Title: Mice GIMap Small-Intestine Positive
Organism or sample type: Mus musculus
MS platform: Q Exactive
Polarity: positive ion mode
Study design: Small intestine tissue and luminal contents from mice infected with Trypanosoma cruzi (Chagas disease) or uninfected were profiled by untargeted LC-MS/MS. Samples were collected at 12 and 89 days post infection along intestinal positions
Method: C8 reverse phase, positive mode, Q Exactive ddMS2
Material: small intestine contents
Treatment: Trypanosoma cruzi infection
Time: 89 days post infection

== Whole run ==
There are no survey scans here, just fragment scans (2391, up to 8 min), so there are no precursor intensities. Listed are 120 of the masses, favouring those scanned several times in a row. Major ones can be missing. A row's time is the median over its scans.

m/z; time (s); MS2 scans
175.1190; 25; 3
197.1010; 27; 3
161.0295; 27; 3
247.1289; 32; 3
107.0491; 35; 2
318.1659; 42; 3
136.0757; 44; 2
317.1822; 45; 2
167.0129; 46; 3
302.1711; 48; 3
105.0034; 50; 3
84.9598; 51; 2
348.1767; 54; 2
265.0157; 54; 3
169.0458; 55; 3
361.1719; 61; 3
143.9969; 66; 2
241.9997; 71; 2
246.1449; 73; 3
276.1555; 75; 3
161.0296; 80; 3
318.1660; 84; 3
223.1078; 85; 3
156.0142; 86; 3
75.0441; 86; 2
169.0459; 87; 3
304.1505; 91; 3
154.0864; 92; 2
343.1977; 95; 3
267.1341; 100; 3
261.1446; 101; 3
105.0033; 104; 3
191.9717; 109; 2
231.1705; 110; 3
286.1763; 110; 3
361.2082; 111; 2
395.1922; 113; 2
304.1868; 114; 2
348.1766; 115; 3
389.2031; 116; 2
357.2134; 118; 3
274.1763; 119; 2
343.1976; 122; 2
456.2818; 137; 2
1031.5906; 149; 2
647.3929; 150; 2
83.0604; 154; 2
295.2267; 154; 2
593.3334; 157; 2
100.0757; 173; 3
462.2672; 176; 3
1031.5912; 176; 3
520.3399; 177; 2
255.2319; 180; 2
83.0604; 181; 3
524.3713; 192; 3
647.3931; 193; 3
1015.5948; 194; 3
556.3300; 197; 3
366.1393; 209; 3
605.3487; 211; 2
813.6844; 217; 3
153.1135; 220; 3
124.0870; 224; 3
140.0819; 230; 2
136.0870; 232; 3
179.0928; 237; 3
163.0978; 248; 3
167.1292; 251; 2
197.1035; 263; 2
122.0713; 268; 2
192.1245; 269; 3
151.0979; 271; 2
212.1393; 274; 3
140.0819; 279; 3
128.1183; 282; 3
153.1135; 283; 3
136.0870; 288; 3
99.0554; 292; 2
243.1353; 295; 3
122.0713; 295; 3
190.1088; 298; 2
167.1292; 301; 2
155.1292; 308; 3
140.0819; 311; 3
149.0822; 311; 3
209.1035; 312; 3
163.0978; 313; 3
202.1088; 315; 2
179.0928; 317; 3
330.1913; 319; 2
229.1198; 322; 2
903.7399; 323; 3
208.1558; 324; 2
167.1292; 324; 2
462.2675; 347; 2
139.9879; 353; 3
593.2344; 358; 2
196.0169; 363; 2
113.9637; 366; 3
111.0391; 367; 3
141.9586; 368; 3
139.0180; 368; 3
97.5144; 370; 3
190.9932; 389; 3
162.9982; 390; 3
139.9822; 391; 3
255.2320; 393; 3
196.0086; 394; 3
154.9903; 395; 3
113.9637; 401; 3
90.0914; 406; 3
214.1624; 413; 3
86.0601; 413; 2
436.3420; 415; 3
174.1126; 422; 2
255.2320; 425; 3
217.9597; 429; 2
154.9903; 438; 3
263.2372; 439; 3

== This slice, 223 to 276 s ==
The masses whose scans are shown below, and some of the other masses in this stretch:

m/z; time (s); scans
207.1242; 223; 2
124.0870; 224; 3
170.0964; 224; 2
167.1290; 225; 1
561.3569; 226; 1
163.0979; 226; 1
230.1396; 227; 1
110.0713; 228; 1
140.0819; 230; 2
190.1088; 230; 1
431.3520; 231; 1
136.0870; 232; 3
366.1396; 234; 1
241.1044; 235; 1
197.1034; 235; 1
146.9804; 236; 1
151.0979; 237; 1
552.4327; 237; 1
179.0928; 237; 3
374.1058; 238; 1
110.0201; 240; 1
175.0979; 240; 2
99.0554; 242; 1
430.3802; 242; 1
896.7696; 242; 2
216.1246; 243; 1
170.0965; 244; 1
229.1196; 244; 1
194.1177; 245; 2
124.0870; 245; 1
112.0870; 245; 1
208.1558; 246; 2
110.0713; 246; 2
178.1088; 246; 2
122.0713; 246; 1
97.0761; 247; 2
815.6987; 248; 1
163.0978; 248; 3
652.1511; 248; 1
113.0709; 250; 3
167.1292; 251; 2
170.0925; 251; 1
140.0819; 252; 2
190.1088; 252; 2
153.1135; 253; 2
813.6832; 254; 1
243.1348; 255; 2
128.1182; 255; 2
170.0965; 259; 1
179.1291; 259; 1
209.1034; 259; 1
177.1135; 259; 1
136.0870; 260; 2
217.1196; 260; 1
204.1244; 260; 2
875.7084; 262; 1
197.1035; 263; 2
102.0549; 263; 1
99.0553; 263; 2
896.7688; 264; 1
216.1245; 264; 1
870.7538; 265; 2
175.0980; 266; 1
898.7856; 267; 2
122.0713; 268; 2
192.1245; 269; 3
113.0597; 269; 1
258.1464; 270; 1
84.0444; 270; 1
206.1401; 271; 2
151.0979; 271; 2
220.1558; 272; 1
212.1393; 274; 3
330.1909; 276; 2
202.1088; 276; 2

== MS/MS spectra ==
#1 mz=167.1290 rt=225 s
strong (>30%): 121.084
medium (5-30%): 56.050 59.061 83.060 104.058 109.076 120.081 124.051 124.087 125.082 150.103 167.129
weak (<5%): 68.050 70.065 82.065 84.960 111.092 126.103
Mass differences fit C3H6 to 125.082. The ion is C8H15N4+. Some main peaks are unassigned, so the spectrum may be mixed.

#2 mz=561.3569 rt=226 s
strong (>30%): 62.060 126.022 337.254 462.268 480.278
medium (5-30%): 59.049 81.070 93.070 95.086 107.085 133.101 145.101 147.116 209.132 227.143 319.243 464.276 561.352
Ion C28H53N2O7S+, likely [M+NH4]+ of C28H49NO7S; structure open. Likely class: Steroids and steroid derivatives.
Possible structures for C28H49NO7S [M+NH4]+ (probability): CCOC1CCC2(C)C(C1)CC(O)C1C2CC(O)C2(C)C(C(C)CCC(=O)NCCS(=O)(=O)O)CCC12 (in silico): 0.07; CCOC1CC2CC(O)CCC2(C)C2CC(O)C3(C)C(C(C)CCC(=O)NCCS(=O)(=O)O)CCC3C12 (in silico): 0.06; none of these: 0.87

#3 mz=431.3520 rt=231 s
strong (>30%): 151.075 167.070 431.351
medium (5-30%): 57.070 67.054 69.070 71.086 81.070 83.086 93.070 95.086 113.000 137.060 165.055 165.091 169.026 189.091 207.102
Ion C28H47O3+, likely [M+H]+ of C28H46O3; structure open.
Possible structures for C28H46O3 [M+H]+ (probability): CC(=CCC1=C(O)C(C)=C(C)C(=O)C1=O)CCCC(C)CCCC(C)CCCC(C)C: 0.25; CC1=C(C)C2=C(CCC(C)(CCCC(C)CCCC(C)CCCC(C)C)O2)C(=O)C1=O: 0.19; 2-hexadecyl-2,7,8-trimethyl-3,4-dihydrochromene-5,6-dione, CCCCCCCCCCCCCCCCC1(C)CCC2=C(O1)C(C)=C(C)C(=O)C2=O: 0.03; none of these: 0.53

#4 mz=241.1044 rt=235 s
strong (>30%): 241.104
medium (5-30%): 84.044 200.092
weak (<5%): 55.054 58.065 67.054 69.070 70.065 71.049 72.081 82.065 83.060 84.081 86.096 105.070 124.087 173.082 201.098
Low-mass fragments fit 86.096 C5H12N+, 84.081 C5H10N+, 84.044 C4H6NO+, 69.070 C5H9+, 58.065 C3H8N+. Commonly read as 86.096 (leucine or isoleucine immonium), 84.081 (lysine or pipecolate immonium), 84.044 (glutamate or glutamine fragment), though other structures fit.

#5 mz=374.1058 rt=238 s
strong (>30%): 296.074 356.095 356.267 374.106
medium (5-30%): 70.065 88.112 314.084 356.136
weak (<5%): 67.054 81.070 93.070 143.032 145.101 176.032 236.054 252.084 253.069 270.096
Ion C13H21NNaO10+, likely [M+Na]+ of C13H21NO10; structure open. Likely class: Organooxygen compounds.
Possible structures for C13H21NO10 [M+Na]+ (probability): N-Acetyl-9-O-acetylneuraminic acid, CC(=O)NC1C(O)CC(O)(C(=O)O)OC1C(O)C(O)COC(C)=O: 0.12; CC(=O)NC1C(OC(C)=O)CC(O)(C(=O)O)OC1C(O)C(O)CO: 0.12; 7-O-Acetyl-N-acetylneuraminic acid, CC(=O)NC1C(O)CC(O)(C(=O)O)OC1C(OC(C)=O)C(O)CO: 0.08; CC(=O)N(C(C)=O)C1C(O)CC(O)(C(=O)O)OC1C(O)C(O)CO: 0.04; CC(=O)NC1C(O)CC(O)(C(=O)O)OC1C(O)C(CO)OC(C)=O: 0.03; none of these: 0.61

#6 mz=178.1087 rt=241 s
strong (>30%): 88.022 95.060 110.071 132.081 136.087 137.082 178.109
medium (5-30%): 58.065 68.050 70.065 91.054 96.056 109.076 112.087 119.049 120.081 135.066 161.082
The ion is C8H12N5+.

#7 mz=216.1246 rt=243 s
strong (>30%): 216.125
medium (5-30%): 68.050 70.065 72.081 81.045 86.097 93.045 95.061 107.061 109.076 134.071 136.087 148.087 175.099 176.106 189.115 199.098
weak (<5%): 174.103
The ion is C11H14N5+.

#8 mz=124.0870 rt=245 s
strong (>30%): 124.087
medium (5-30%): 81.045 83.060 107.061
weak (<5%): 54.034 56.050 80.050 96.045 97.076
The ion is C6H10N3+.

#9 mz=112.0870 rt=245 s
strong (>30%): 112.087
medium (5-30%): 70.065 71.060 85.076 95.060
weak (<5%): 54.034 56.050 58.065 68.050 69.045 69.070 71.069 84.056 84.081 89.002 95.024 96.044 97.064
Fragment formulas: 95.060 C5H7N2+, 71.060 C3H7N2+, 70.065 C4H8N+. The ion is C5H10N3+.

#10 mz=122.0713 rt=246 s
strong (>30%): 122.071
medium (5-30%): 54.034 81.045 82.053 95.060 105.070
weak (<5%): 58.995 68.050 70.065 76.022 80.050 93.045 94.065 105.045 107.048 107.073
Fragments: 105.045 C6H5N2+, 95.060 C5H7N2+, 81.045 C4H5N2+, 80.050 C5H6N+, 68.050 C4H6N+, 54.034 C3H4N+. The ion is C6H8N3+.

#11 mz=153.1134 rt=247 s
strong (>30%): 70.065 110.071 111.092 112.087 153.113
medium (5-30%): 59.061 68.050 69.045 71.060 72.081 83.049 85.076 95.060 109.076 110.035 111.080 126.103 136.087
Peaks explained: 112.087 C5H10N3+, 110.071 C5H8N3+. The ion is C7H13N4+.

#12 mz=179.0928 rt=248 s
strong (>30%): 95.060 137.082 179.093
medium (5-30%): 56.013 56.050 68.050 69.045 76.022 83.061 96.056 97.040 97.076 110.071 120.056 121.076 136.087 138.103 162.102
Fragments: 137.082 C6H9N4+, 95.060 C5H7N2+. The ion is C8H11N4O+.

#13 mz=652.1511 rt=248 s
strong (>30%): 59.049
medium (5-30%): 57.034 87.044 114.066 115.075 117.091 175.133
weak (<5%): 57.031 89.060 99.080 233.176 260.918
Formula candidates: C28H30NO17+, score 0.89. Under C28H30NO17+: assigned product ions: 175.133 C9H19O3+, 117.091 C6H13O2+, 115.075 C6H11O2+, 87.044 C4H7O2+, 59.049 C3H7O+, 57.034 C3H5O+.

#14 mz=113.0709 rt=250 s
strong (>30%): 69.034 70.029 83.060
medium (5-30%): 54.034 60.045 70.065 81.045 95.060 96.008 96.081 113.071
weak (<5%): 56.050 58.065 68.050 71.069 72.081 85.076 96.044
Assigned ions: 83.060 C4H7N2+, 70.029 C3H4NO+, 69.034 C4H5O+, 54.034 C3H4N+. Ion C5H9N2O+, likely [M+H]+ of C5H8N2O; structure open.
Possible structures for C5H8N2O [M+H]+ (probability): 2H-pyrimidin-1-ylmethanol, OCN1C=CC=NC1: 0.13; none of these: 0.87

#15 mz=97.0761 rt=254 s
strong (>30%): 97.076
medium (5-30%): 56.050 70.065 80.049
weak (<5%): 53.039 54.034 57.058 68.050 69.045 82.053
The ion is C5H9N2+.

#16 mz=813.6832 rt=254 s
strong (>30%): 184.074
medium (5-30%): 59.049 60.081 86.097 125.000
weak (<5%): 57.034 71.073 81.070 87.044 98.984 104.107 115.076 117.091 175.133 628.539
[M+H]+ of SM 42:2;O2, C47H93N2O6P (rule-based lipid annotation).

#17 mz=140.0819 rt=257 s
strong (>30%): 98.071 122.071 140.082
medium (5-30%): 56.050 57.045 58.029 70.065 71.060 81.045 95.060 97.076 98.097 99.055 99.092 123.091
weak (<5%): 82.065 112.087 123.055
Ion C6H10N3O+, likely [M+H]+ of C6H9N3O; structure open.

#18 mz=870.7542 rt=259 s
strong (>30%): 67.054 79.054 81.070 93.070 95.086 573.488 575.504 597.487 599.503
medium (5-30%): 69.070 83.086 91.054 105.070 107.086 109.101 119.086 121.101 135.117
[M+NH4]+ of TG 52:5, C55H96O6 (rule-based lipid annotation). Only the total of carbons and double bonds is known.

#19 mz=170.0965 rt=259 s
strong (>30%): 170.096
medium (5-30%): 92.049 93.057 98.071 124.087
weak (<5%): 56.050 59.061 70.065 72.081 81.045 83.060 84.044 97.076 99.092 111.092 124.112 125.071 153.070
The ion is C12H12N+. Likely class: Benzene and substituted derivatives.

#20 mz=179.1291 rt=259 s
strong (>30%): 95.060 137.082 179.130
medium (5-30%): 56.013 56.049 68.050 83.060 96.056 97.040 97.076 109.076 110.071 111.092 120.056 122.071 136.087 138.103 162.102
The ion is C9H15N4+.

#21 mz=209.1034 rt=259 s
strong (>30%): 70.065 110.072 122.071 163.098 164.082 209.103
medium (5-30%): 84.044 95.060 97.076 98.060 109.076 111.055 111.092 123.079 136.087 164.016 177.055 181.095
The ion is C9H13N4O2+.
Possible structures for C9H14N4O3 [M+H-H2O]+ (probability): Carnosine, NCCC(=O)NC(Cc1cnc[nH]1)C(=O)O: 0.22; none of these: 0.78

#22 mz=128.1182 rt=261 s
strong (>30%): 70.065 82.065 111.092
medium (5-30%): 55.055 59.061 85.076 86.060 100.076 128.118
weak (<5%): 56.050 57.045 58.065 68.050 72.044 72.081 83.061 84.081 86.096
Assigned product ions: 111.092 C6H11N2+, 85.076 C4H9N2+, 82.065 C5H8N+, 70.065 C4H8N+, 59.061 C2H7N2+, 55.055 C4H7+. Ion C6H14N3+, likely [M+H]+ of C6H13N3; structure open.
Possible structures for C6H13N3 [M+H]+ (probability): 2-(2-methyl-4,5-dihydroimidazol-1-yl)ethanamine, CC1=NCCN1CCN: 0.23; (2-methyl-1,4,5,6-tetrahydropyrimidin-6-yl)methanamine, CC1=NCCC(CN)N1: 0.06; 2,6-dimethyl-1,4,5,6-tetrahydropyrimidin-4-amine, CC1=NC(N)CC(C)N1: 0.04; none of these: 0.67

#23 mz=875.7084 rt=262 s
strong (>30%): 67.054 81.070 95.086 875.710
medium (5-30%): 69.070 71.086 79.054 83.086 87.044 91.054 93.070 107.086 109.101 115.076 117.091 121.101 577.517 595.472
Appears at about the same time as scan 18, and together they fit one molecule, C55H96O6, as [M+NH4]+ there and [M+Na]+ here. So this ion is probably C55H96NaO6+.

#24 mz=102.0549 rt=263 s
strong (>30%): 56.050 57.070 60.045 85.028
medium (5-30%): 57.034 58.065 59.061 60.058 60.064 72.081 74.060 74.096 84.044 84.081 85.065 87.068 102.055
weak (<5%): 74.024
The ion is C4H8NO2+.
Possible structures (probability): Homoserine lactone, NC1CCOC1=O as [M+H]+: 0.12; 2-aminobut-3-enoic acid, C=CC(N)C(=O)O as [M+H]+: 0.06; 4-aminooxolan-2-one, NC1COC(=O)C1 as [M+H]+: 0.05; .gamma.-Amino-.beta.-hydroxybutyric acid, NCC(O)CC(=O)O as [M+H-H2O]+: 0.05; 5-aminooxolan-2-one, NC1CCC(=O)O1 as [M+H]+: 0.04; none of these: 0.68

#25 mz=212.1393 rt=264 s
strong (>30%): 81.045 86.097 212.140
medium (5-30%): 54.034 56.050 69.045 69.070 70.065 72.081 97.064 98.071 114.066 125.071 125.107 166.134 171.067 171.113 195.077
Ion C10H18N3O2+, likely [M+H]+ of C10H17N3O2; structure open. Likely class: Carboxylic acids and derivatives.

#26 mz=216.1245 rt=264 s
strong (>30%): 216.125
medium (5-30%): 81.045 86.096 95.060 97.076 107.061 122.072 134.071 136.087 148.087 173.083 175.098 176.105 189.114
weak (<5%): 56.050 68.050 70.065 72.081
Assigned ions: 175.098 C9H11N4+, 148.087 C8H10N3+, 134.071 C7H8N3+. The ion is C11H14N5+.

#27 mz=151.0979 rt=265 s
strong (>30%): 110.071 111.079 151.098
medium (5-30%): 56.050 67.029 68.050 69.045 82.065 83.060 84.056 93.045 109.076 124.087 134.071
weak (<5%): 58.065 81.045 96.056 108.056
The ion is C7H11N4+.

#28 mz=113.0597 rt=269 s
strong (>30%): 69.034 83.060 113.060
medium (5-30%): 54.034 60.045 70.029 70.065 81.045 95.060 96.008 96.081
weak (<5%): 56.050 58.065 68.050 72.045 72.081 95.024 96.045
Low-mass fragments fit 83.060 C4H7N2+, 81.045 C4H5N2+, 70.029 C3H4NO+, 69.034 C4H5O+, 54.034 C3H4N+.

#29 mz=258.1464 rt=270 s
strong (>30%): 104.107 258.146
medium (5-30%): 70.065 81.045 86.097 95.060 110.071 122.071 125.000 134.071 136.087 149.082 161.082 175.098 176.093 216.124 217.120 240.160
Best ion formula, uncertain: C12H16N7+. Another ion of the same compound would help confirm this.

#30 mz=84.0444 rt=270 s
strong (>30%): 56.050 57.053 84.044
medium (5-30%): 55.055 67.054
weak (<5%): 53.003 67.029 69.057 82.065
Mass differences fit CO to 56.050. Best ion formula, uncertain: C4H6NO+. May be an in-source fragment.

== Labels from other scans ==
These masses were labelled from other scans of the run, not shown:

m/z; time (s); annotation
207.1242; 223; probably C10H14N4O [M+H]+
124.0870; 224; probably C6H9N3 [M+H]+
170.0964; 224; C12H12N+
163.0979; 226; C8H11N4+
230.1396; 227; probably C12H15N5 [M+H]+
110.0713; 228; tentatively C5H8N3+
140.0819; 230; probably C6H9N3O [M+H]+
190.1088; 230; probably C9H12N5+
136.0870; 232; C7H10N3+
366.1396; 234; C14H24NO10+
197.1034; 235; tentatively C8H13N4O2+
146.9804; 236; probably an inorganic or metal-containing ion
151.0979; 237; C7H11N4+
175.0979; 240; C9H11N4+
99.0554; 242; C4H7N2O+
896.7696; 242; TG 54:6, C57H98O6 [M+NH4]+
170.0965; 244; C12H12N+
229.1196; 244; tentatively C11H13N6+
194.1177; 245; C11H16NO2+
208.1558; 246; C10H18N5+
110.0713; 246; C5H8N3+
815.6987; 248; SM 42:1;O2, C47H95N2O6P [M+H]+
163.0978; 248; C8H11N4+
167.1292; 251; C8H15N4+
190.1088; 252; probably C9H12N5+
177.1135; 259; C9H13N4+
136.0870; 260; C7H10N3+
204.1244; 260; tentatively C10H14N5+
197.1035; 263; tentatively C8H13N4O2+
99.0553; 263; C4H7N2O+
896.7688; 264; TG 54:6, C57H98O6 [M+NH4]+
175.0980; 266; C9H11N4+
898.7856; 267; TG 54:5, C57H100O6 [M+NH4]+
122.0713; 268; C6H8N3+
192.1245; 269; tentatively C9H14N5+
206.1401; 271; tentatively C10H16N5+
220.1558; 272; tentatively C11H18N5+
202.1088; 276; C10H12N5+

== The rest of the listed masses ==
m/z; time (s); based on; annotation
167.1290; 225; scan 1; probably C8H15N4+ (the spectrum may be mixed)
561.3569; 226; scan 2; probably C28H49NO7S [M+NH4]+
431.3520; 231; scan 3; probably C28H46O3 [M+H]+
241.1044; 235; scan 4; unknown
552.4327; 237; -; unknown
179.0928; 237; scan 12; C8H11N4O+
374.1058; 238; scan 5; probably C13H21NO10 [M+Na]+
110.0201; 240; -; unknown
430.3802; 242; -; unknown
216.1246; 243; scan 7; C11H14N5+
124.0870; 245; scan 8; C6H10N3+
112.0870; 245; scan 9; C5H10N3+
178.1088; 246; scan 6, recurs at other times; C8H12N5+ (perhaps background, or a peak's tail)
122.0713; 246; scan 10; C6H8N3+
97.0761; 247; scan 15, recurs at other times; C5H9N2+ (perhaps background, or a peak's tail)
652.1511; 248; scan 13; unknown
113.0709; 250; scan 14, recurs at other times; probably C5H8N2O [M+H]+ (perhaps background, or a peak's tail)
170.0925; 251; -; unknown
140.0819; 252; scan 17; probably C6H9N3O [M+H]+
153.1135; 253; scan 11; C7H13N4+
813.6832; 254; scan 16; SM 42:2;O2, C47H93N2O6P [M+H]+
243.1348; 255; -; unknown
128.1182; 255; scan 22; probably C6H13N3 [M+H]+
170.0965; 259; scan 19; C12H12N+
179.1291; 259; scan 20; C9H15N4+
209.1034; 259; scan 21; C9H13N4O2+
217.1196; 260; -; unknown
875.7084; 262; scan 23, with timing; probably [M+Na]+ of the molecule that gives 870.7538 (TG 52:5)
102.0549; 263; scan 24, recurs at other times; C4H8NO2+ (perhaps background, or a peak's tail)
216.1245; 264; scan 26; C11H14N5+
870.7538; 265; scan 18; TG 52:5, C55H96O6 [M+NH4]+
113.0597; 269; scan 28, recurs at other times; unknown (perhaps background, or a peak's tail)
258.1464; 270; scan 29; tentatively C12H16N7+
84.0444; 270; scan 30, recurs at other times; tentatively C4H6NO+ (perhaps background, or a peak's tail)
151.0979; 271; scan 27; C7H11N4+
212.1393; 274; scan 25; probably C10H17N3O2 [M+H]+
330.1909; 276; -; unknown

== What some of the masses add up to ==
- At 265 s, 2 masses probably come from one molecule, TG 52:5 (C55H96O6): 870.7538 [M+NH4]+ and 875.7084 [M+Na]+.